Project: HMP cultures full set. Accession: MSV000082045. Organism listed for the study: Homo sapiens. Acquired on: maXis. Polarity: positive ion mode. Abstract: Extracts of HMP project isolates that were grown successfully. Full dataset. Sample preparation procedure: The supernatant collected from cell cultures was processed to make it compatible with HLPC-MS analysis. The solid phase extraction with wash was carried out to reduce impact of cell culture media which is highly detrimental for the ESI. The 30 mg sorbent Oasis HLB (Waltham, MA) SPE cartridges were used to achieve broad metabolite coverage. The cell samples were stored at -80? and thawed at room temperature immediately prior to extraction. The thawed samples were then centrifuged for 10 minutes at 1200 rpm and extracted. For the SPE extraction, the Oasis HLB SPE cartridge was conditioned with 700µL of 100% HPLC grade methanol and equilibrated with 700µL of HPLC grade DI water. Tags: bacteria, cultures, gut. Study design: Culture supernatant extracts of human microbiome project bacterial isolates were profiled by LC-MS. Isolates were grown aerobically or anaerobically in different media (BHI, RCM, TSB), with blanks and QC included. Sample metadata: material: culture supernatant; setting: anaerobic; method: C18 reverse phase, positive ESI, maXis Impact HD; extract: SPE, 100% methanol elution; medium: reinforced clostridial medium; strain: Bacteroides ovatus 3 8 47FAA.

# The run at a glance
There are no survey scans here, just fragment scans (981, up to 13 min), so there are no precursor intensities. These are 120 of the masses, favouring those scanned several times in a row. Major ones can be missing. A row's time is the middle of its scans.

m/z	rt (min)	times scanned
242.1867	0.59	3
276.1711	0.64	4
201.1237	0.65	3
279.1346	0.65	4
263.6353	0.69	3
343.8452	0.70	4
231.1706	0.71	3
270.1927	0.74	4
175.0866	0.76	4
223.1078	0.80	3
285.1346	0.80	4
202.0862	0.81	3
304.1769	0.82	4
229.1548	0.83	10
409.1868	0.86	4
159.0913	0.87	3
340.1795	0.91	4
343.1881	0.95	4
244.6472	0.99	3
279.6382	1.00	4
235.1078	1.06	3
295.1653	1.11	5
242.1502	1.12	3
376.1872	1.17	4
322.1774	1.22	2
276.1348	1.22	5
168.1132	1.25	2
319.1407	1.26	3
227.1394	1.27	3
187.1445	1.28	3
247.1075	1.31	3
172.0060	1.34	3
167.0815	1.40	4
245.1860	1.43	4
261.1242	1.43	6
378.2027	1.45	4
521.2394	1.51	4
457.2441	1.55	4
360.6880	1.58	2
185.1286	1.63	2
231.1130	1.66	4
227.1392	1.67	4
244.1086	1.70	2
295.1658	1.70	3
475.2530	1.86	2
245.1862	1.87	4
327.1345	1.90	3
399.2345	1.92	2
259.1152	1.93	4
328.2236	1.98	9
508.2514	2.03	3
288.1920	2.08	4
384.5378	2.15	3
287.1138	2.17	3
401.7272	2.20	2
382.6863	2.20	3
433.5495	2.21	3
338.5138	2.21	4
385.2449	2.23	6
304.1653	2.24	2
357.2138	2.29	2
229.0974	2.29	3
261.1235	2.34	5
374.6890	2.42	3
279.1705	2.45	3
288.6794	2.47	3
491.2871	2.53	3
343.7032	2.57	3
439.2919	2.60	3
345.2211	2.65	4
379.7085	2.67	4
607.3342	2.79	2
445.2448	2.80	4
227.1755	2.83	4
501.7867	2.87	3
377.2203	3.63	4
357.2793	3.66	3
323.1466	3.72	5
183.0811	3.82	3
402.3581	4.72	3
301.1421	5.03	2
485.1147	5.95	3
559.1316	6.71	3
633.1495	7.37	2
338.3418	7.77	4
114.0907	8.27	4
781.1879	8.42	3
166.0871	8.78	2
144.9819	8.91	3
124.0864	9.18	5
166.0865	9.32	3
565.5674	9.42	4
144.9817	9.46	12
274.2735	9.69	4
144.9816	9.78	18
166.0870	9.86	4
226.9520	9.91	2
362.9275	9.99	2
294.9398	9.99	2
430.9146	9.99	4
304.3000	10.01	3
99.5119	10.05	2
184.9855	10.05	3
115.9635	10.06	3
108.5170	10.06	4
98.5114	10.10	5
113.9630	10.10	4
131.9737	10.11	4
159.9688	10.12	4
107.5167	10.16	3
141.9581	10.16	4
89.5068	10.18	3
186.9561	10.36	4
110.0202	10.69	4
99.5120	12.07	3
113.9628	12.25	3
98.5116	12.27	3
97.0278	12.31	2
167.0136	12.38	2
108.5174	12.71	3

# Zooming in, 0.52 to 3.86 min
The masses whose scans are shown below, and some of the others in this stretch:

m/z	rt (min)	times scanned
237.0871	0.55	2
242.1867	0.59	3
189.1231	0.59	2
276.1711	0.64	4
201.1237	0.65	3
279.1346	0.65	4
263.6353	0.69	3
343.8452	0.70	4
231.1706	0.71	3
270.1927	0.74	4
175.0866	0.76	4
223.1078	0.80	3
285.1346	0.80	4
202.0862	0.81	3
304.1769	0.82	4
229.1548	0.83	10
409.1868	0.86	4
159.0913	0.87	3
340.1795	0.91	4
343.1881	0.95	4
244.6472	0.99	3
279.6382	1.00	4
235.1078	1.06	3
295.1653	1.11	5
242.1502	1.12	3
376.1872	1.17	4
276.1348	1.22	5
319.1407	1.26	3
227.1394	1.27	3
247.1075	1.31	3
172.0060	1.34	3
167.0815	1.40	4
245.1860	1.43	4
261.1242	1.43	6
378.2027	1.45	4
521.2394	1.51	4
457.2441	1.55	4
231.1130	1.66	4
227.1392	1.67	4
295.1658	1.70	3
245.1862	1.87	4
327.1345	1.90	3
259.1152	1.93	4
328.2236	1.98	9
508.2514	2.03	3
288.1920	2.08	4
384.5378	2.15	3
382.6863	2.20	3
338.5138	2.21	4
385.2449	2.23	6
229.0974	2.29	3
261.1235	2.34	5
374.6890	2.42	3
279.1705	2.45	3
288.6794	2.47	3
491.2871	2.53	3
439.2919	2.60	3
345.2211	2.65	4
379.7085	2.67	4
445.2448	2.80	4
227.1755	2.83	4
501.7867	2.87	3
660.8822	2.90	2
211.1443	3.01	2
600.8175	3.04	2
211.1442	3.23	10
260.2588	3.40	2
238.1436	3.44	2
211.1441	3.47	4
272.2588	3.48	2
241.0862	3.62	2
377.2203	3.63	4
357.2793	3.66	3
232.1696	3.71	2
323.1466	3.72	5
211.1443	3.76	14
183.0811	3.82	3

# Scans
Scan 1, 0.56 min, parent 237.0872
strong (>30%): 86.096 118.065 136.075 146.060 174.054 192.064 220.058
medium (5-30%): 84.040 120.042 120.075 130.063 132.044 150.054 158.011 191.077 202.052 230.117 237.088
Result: Level 3: C11H12N2O4 | [M+H]+ | Formylkynurenine or isomer | NC(CC(=O)c1ccccc1NC=O)C(=O)O.
Peaks: 118.065 = C8H8N+; 132.044 = C8H6NO+; 136.075 = C8H10NO+; 146.060 = C9H8NO+; 150.054 = C8H8NO2+; 174.054 = C10H8NO2+; 192.064 = C10H10NO3+; 220.058 = C11H10NO4+; 237.088 = C11H13N2O4+ (precursor)

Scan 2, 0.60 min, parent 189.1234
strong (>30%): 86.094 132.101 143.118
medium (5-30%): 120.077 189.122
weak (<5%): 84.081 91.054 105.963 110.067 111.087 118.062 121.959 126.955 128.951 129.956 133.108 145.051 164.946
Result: C8H17N2O3+; most likely C8H16N2O3 as [M+H]+. No structure assigned. Confidence 0.93. Likely class: Carboxylic acids and derivatives.
Peaks: 132.101 = C6H14NO2+; 143.118 = C7H15N2O+; 189.122 = C8H17N2O3+ (precursor)
Structure candidates for C8H16N2O3 [M+H]+, most likely first: Gly-Ile, CCC(C)C(NC(=O)CN)C(=O)O 0.15; Gly-Leu, CC(C)CC(NC(=O)CN)C(=O)O 0.12; not listed 0.73

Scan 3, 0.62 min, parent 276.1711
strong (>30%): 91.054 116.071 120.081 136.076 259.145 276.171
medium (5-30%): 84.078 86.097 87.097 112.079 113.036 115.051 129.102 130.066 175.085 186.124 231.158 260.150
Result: Composition C15H22N3O2+; not identified further. Confidence 1.00. Likely class: Carboxylic acids and derivatives.
Peaks: 91.054 = C7H7+; 116.071 = C5H10NO2+; 120.081 = C8H10N+; 129.102 = C6H13N2O+; 175.085 = C10H11N2O+; 186.124 = C8H16N3O2+; 259.145 = C15H19N2O2+; 276.171 = C15H22N3O2+ (precursor)
Structure candidates for C15H21N3O2 [M+H]+, most likely first: 3-(4-aminobutyl)-6-benzylpiperazine-2,5-dione, NCCCCC1NC(=O)C(Cc2ccccc2)NC1=O 0.41; not listed 0.59

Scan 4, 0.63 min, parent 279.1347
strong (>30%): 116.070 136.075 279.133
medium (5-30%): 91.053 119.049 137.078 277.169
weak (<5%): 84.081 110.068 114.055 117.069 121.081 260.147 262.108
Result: C14H18N2O4, [M+H]+: tyrosyl-proline or an isomer (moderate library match). NC(Cc1ccc(O)cc1)C(=O)N1CCCC1C(=O)O.
Peaks: 84.081 = C5H10N+; 91.053 = C7H7+; 114.055 = C5H8NO2+; 116.070 = C5H10NO2+; 117.069 = C9H9+; 119.049 = C8H7O+; 136.075 = C8H10NO+; 262.108 = C14H16NO4+; 279.133 = C14H19N2O4+ (precursor)

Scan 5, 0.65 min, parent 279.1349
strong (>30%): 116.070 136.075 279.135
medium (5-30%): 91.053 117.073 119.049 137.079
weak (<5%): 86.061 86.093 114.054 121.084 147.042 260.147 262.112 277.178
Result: [M+H]+, C14H18N2O4, NC(Cc1ccc(O)cc1)C(=O)N1CCCC1C(=O)O, tyrosyl-proline [level 2].
Peaks: 91.053 = C7H7+ benzyl/tropylium; 114.054 = C5H8NO2+ (*N1CCCC1C(=O)O); 116.070 = C5H10NO2+ (*N1CCCC1C(=O)O); 119.049 = C8H7O+; 136.075 = C8H10NO+ tyrosine immonium; 147.042 = C9H7O2+; 279.135 = C14H19N2O4+ (precursor)

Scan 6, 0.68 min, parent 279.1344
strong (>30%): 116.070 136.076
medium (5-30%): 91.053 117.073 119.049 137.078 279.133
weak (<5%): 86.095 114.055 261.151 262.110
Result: [M+H]+ of tyrosyl-proline (C14H18N2O4); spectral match. NC(Cc1ccc(O)cc1)C(=O)N1CCCC1C(=O)O.
Peaks: 86.095 = C5H12N+; 91.053 = C7H7+ benzyl/tropylium; 114.055 = C5H8NO2+ (*N1CCCC1C(=O)O); 116.070 = C5H10NO2+ (*N1CCCC1C(=O)O); 119.049 = C8H7O+; 136.076 = C8H10NO+ tyrosine immonium; 279.133 = C14H19N2O4+ (precursor)

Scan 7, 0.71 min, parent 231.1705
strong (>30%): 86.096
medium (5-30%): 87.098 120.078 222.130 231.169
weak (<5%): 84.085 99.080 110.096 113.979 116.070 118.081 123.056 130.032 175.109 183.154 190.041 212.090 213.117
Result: C11H23N2O3+; most likely C11H22N2O3 as [M+H]+. No structure assigned. Confidence 0.95. Likely class: Carboxylic acids and derivatives.
Peaks: 86.096 = C5H12N+; 110.096 = C7H12N+; 116.070 = C5H10NO2+; 231.169 = C11H23N2O3+ (precursor)

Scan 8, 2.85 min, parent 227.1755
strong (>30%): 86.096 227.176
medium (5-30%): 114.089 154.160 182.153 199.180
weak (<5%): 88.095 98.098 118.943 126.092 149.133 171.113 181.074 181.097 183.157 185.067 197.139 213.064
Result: C12H23N2O2+; most likely C12H22N2O2 as [M+H]+. No structure assigned. A better scan would help confirm this. Confidence 0.91.
Peaks: 86.096 = C5H12N+; 182.153 = C11H20NO+; 199.180 = C11H23N2O+; 227.176 = C12H23N2O2+ (precursor)
Structure candidates for C12H22N2O2 [M+H]+, most likely first: Cyclo(L-leucyl-leucyl), CC(C)CC1NC(=O)C(CC(C)C)NC1=O 0.30; Cyclo-(Leu-Ile), CCC(C)C1N=C(O)C(CC(C)C)N=C1O 0.09; cyclo(L-isoleucyl-isoleucyl), CCC(C)C1NC(=O)C(C(C)CC)NC1=O 0.05; not listed 0.56

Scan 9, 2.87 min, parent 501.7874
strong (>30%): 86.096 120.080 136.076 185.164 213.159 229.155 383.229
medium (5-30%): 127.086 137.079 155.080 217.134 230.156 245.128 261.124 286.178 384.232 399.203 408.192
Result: By mass alone: 120.080 C8H10N+, 86.096 C5H12N+. Often a marker: 120.080 (phenylalanine immonium), 86.096 (leucine or isoleucine immonium); isomers are possible. No formula scored well. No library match.

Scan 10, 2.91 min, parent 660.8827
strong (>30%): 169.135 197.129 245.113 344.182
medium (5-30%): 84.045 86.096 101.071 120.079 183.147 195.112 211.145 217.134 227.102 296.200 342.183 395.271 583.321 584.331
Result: By mass alone: 101.071 C4H9N2O+, 86.096 C5H12N+, 84.045 C4H6NO+. Often a marker: 86.096 (leucine or isoleucine immonium), 84.045 (glutamate or glutamine fragment); isomers are possible. No formula scored well. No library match.

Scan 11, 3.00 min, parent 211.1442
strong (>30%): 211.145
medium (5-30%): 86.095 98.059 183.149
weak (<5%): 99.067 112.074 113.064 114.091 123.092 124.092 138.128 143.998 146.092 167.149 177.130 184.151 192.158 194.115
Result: [M+H]+ of C11H18N2O2; a weak lead is Cyclo(proline-leucine), CC(C)CC1NC(=O)C2CCCN2C1=O or something close to it. Confidence 0.63.
Peaks: 86.095 = C5H12N+; 98.059 = C5H8NO+; 114.091 = C6H12NO+; 123.092 = C7H11N2+; 138.128 = C9H16N+; 183.149 = C10H19N2O+; 211.145 = C11H19N2O2+ (precursor)
Structure candidates for C11H18N2O2 [M+H]+, most likely first: Cyclo(proline-leucine), CC(C)CC1NC(=O)C2CCCN2C1=O 0.43; CCCCC1NC(=O)C2CCCN2C1=O 0.07; not listed 0.50

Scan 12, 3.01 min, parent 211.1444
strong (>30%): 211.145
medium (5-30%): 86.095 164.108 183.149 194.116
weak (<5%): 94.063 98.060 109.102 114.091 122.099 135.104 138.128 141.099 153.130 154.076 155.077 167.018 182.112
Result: Composition C11H19N2O2+; not identified further. A better scan would help confirm this.

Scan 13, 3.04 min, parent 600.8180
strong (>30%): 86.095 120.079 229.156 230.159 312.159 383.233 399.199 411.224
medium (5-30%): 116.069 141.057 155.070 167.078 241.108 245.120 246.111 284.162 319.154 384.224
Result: By mass alone: 155.070 C8H11O3+. No formula scored well. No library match.

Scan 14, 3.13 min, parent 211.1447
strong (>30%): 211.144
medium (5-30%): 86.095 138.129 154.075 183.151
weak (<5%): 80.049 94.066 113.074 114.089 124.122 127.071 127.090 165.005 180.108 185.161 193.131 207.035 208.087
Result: Composition C11H19N2O2+; not identified further.

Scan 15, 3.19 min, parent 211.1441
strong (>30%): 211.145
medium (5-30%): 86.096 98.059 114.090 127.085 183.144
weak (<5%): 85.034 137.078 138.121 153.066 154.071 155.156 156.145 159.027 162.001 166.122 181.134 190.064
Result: [M+H]+ of C11H18N2O2; a weak lead is Cyclo(proline-leucine), CC(C)CC1NC(=O)C2CCCN2C1=O or something close to it. Confidence 0.65.
Peaks: 86.096 = C5H12N+; 98.059 = C5H8NO+; 114.090 = C6H12NO+; 127.085 = C6H11N2O+; 153.066 = C7H9N2O2+; 166.122 = C10H16NO+; 181.134 = C10H17N2O+; 211.145 = C11H19N2O2+ (precursor)
Structure candidates for C11H18N2O2 [M+H]+, most likely first: Cyclo(proline-leucine), CC(C)CC1NC(=O)C2CCCN2C1=O 0.43; CCCCC1NC(=O)C2CCCN2C1=O 0.09; not listed 0.48

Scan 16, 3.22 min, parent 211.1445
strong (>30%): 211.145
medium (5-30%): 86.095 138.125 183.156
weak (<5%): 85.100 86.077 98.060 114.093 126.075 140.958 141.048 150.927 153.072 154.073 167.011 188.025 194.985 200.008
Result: By mass alone: 86.095 C5H12N+, 85.100 C6H13+. Often a marker: 86.095 (leucine or isoleucine immonium); isomers are possible. No formula scored well. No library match.

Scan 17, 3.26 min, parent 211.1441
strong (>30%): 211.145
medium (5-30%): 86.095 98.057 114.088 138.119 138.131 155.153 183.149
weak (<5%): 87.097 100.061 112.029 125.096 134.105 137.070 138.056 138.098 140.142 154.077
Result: [M+H]+ of C11H18N2O2; a weak lead is Cyclo(proline-leucine), CC(C)CC1NC(=O)C2CCCN2C1=O or something close to it.

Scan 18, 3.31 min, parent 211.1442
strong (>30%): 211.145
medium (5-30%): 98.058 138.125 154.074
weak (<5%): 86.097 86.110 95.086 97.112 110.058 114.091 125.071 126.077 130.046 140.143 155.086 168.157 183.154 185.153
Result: By mass alone: 140.143 C9H18N+, 125.071 C6H9N2O+, 86.097 C5H12N+. Often a marker: 86.097 (leucine or isoleucine immonium); isomers are possible. No formula scored well. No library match.

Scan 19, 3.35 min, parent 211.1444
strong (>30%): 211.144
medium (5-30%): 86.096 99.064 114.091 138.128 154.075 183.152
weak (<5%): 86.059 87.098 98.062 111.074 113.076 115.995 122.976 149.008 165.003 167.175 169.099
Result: [M+H]+ of C11H18N2O2; a weak lead is Cyclo(proline-leucine), CC(C)CC1NC(=O)C2CCCN2C1=O or something close to it.

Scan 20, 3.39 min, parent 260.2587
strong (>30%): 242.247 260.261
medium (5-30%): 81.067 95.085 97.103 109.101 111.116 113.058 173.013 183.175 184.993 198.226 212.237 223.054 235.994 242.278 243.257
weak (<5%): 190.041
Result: Neutral losses: H2O to 242.247. Tentative formulas, best first: C15H34NO2+ 0.70. If right, neutral C15H33NO2, [M+H]+. If C15H34NO2+: assigned ions: 242.247 C15H32NO+, 212.237 C14H30N+, 111.116 C8H15+, 109.101 C8H13+, 95.085 C7H11+. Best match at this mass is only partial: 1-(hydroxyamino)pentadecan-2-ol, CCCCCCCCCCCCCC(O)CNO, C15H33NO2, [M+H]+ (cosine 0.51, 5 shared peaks).

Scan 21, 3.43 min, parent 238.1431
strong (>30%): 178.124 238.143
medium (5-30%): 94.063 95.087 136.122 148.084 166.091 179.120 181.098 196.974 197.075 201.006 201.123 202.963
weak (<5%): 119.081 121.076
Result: Ion formula probably C13H20NO3+. A better scan would help confirm this.

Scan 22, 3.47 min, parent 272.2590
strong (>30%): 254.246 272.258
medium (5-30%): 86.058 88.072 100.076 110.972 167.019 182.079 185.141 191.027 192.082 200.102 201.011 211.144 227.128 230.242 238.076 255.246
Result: C16H34NO2+; most likely C16H33NO2 as [M+H]+. No structure assigned. Confidence 0.83.
Peaks: 100.076 = C5H10NO+; 254.246 = C16H32NO+; 272.258 = C16H34NO2+ (precursor)

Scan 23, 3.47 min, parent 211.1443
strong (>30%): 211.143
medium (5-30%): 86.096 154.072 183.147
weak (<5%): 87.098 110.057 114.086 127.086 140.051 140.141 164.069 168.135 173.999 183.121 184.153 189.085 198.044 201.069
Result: C11H19N2O2+; most likely C11H18N2O2 as [M+H]+. No structure assigned. Confidence 0.87. Likely class: Carboxylic acids and derivatives.
Peaks: 86.096 = C5H12N+; 127.086 = C6H11N2O+; 154.072 = C7H10N2O2+•; 183.147 = C10H19N2O+; 211.143 = C11H19N2O2+ (precursor)
Structure candidates for C11H18N2O2 [M+H]+, most likely first: Cyclo(proline-leucine), CC(C)CC1NC(=O)C2CCCN2C1=O 0.24; CCCCC1NC(=O)C2CCCN2C1=O 0.04; not listed 0.72

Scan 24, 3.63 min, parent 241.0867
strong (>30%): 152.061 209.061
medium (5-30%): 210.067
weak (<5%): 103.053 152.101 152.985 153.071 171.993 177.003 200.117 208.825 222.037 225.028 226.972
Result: Composition C15H13O3+; not identified further. A better scan would help confirm this.

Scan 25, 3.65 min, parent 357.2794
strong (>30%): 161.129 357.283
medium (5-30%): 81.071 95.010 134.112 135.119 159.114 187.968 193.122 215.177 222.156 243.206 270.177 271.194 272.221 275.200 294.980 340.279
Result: No formula scored well. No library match.

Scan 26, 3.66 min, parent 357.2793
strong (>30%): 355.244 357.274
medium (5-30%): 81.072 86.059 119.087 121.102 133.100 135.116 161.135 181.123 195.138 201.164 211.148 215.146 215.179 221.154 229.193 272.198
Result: Ion formula probably C24H37O2+.

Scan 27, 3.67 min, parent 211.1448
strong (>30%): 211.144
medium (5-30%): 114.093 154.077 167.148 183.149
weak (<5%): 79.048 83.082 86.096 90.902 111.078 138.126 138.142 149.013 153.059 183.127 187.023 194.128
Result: [M+H]+ of C11H18N2O2; a weak lead is Cyclo(proline-leucine), CC(C)CC1NC(=O)C2CCCN2C1=O or something close to it.

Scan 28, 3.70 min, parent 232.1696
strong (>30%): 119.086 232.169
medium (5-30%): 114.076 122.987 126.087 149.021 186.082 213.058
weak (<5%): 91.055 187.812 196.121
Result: Ion formula probably C15H22NO+.

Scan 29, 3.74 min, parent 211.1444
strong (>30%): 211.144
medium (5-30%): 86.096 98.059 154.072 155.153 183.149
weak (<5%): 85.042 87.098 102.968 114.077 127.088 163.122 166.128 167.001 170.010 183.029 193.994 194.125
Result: C11H19N2O2+; most likely C11H18N2O2 as [M+H]+. No structure assigned. Confidence 0.71.
Peaks: 86.096 = C5H12N+; 98.059 = C5H8NO+; 154.072 = C7H10N2O2+•; 155.153 = C9H19N2+; 163.122 = C10H15N2+; 183.149 = C10H19N2O+; 211.144 = C11H19N2O2+ (precursor)
Structure candidates for C11H18N2O2 [M+H]+, most likely first: Cyclo(proline-leucine), CC(C)CC1NC(=O)C2CCCN2C1=O 0.11; not listed 0.89

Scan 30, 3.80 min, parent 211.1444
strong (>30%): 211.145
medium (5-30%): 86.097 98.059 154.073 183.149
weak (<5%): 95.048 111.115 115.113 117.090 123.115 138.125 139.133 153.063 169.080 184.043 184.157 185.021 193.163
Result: Neutral losses: CO to 183.149. By mass alone: 86.097 C5H12N+. Often a marker: 86.097 (leucine or isoleucine immonium); isomers are possible. Tentative formulas, best first: C11H19N2O2+ 0.43. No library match.

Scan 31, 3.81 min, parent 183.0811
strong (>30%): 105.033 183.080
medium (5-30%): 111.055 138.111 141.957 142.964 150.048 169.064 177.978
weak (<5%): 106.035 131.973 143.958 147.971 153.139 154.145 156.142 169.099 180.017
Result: Likely Benzophenone, O=C(c1ccccc1)c1ccccc1 (C13H10O, [M+H]+). A better scan would help confirm this. Confidence 0.87.
Peaks: 105.033 = C7H5O+ benzoyl; 169.064 = C12H9O+; 183.080 = C13H11O+ (precursor)
Structure candidates for C13H10O [M+H]+, most likely first: Benzophenone, O=C(c1ccccc1)c1ccccc1 0.87; not listed 0.13

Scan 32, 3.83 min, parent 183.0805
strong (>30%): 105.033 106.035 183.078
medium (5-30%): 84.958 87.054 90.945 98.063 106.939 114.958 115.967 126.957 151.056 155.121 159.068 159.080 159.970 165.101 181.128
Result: Neutral losses: C6H6 to 105.033. No formula scored well. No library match.

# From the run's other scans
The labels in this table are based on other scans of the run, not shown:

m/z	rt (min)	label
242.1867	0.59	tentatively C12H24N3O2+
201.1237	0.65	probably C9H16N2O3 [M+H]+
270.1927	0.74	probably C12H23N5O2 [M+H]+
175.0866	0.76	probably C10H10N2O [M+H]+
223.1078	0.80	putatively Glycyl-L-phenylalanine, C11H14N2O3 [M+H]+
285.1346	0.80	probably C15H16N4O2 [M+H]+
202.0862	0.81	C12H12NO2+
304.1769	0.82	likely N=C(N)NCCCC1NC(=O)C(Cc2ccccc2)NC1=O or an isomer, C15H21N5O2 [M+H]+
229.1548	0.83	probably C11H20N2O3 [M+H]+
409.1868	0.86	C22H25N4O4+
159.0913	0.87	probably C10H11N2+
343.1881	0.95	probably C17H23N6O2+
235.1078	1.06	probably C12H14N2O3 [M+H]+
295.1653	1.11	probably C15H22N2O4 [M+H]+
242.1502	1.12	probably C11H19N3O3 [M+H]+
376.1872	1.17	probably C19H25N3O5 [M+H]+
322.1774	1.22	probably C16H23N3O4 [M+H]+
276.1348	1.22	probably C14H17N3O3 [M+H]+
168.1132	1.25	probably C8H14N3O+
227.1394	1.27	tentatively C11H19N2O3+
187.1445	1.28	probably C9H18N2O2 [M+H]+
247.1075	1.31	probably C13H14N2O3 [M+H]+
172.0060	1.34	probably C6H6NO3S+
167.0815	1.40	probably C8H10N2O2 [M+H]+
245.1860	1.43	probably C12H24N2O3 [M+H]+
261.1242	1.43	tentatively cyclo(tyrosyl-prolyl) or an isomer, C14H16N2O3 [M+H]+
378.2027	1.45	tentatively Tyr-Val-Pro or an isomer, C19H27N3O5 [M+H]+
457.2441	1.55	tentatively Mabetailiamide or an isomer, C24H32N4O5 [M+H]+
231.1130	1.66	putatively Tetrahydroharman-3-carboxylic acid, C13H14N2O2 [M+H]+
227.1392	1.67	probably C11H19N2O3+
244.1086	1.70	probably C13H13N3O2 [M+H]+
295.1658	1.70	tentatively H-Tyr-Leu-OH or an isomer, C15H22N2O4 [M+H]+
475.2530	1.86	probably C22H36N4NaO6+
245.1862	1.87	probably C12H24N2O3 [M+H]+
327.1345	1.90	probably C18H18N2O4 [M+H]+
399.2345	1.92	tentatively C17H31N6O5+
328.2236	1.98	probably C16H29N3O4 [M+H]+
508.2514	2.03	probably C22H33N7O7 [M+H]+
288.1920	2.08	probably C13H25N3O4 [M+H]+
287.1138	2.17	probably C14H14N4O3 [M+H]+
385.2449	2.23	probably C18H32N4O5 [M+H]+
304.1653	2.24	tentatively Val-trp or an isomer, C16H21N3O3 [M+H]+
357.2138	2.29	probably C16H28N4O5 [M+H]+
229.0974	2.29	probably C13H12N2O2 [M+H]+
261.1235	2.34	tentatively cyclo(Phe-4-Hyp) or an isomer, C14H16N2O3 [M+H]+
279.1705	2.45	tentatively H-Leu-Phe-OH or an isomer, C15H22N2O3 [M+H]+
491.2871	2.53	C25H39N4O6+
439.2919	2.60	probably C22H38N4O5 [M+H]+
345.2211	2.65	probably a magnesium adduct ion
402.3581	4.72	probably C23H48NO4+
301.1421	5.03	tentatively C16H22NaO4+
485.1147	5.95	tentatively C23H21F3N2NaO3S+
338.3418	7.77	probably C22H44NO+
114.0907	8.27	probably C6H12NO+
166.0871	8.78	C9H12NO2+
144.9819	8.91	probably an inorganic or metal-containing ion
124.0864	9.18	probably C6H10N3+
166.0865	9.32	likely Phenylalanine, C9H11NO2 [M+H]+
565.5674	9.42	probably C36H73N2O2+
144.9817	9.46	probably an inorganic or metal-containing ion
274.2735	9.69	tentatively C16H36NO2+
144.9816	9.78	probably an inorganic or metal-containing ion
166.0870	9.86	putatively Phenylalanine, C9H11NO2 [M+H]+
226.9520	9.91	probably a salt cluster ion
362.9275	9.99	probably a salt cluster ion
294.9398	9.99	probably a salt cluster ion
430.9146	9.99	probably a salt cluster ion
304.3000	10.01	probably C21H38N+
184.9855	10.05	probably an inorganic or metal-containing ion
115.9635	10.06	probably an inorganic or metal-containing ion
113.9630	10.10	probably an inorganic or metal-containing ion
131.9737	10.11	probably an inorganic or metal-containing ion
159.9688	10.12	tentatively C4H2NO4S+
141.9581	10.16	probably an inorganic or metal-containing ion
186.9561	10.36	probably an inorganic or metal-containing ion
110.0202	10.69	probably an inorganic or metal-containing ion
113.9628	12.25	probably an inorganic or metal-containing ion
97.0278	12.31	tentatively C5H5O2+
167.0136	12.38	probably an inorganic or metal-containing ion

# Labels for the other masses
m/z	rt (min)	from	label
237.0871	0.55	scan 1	tentatively Formylkynurenine or an isomer, C11H12N2O4 [M+H]+
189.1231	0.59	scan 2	probably C8H16N2O3 [M+H]+
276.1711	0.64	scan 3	C15H22N3O2+
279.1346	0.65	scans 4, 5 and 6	putatively tyrosyl-proline, C14H18N2O4 [M+H]+
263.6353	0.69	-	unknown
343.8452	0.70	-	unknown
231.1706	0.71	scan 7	probably C11H22N2O3 [M+H]+
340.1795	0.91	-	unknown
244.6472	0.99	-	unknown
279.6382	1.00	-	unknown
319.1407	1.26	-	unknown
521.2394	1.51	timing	probably [2M+H]+ of the molecule that gives 261.1242 (tentatively cyclo(tyrosyl-prolyl) or an isomer)
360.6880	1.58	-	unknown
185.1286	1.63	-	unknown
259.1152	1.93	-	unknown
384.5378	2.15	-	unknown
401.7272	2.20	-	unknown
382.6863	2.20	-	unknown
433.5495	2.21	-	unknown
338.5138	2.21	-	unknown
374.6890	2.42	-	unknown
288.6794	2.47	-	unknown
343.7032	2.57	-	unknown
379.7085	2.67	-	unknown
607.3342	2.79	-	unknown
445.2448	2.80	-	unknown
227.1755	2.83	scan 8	probably C12H22N2O2 [M+H]+
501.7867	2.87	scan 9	unknown
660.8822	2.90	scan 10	unknown
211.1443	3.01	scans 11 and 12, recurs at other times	tentatively Cyclo(proline-leucine) or an isomer, C11H18N2O2 [M+H]+ (perhaps background, or a peak's tail)
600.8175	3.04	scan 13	unknown
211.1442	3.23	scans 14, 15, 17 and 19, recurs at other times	tentatively Cyclo(proline-leucine) or an isomer, C11H18N2O2 [M+H]+ (perhaps background, or a peak's tail)
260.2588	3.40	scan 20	unknown
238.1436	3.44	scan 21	tentatively C13H20NO3+
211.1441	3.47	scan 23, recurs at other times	probably C11H18N2O2 [M+H]+ (perhaps background, or a peak's tail)
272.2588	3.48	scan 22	probably C16H33NO2 [M+H]+
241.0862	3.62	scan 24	probably C15H13O3+
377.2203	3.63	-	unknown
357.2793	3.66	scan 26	tentatively C24H37O2+
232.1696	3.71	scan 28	tentatively C15H22NO+
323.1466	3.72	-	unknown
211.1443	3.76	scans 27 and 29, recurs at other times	tentatively Cyclo(proline-leucine) or an isomer, C11H18N2O2 [M+H]+ (perhaps background, or a peak's tail)
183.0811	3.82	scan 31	likely Benzophenone, C13H10O [M+H]+, usually a lab contaminant
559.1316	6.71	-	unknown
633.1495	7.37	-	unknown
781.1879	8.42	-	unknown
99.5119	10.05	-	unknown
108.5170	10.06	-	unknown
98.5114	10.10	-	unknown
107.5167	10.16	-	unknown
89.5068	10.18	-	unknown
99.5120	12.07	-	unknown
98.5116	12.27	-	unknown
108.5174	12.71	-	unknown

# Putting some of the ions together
- At 1.43 min, 2 masses probably come from one molecule, tentatively cyclo(tyrosyl-prolyl) or an isomer (C14H16N2O3): 261.1242 [M+H]+ and 521.2394 [2M+H]+.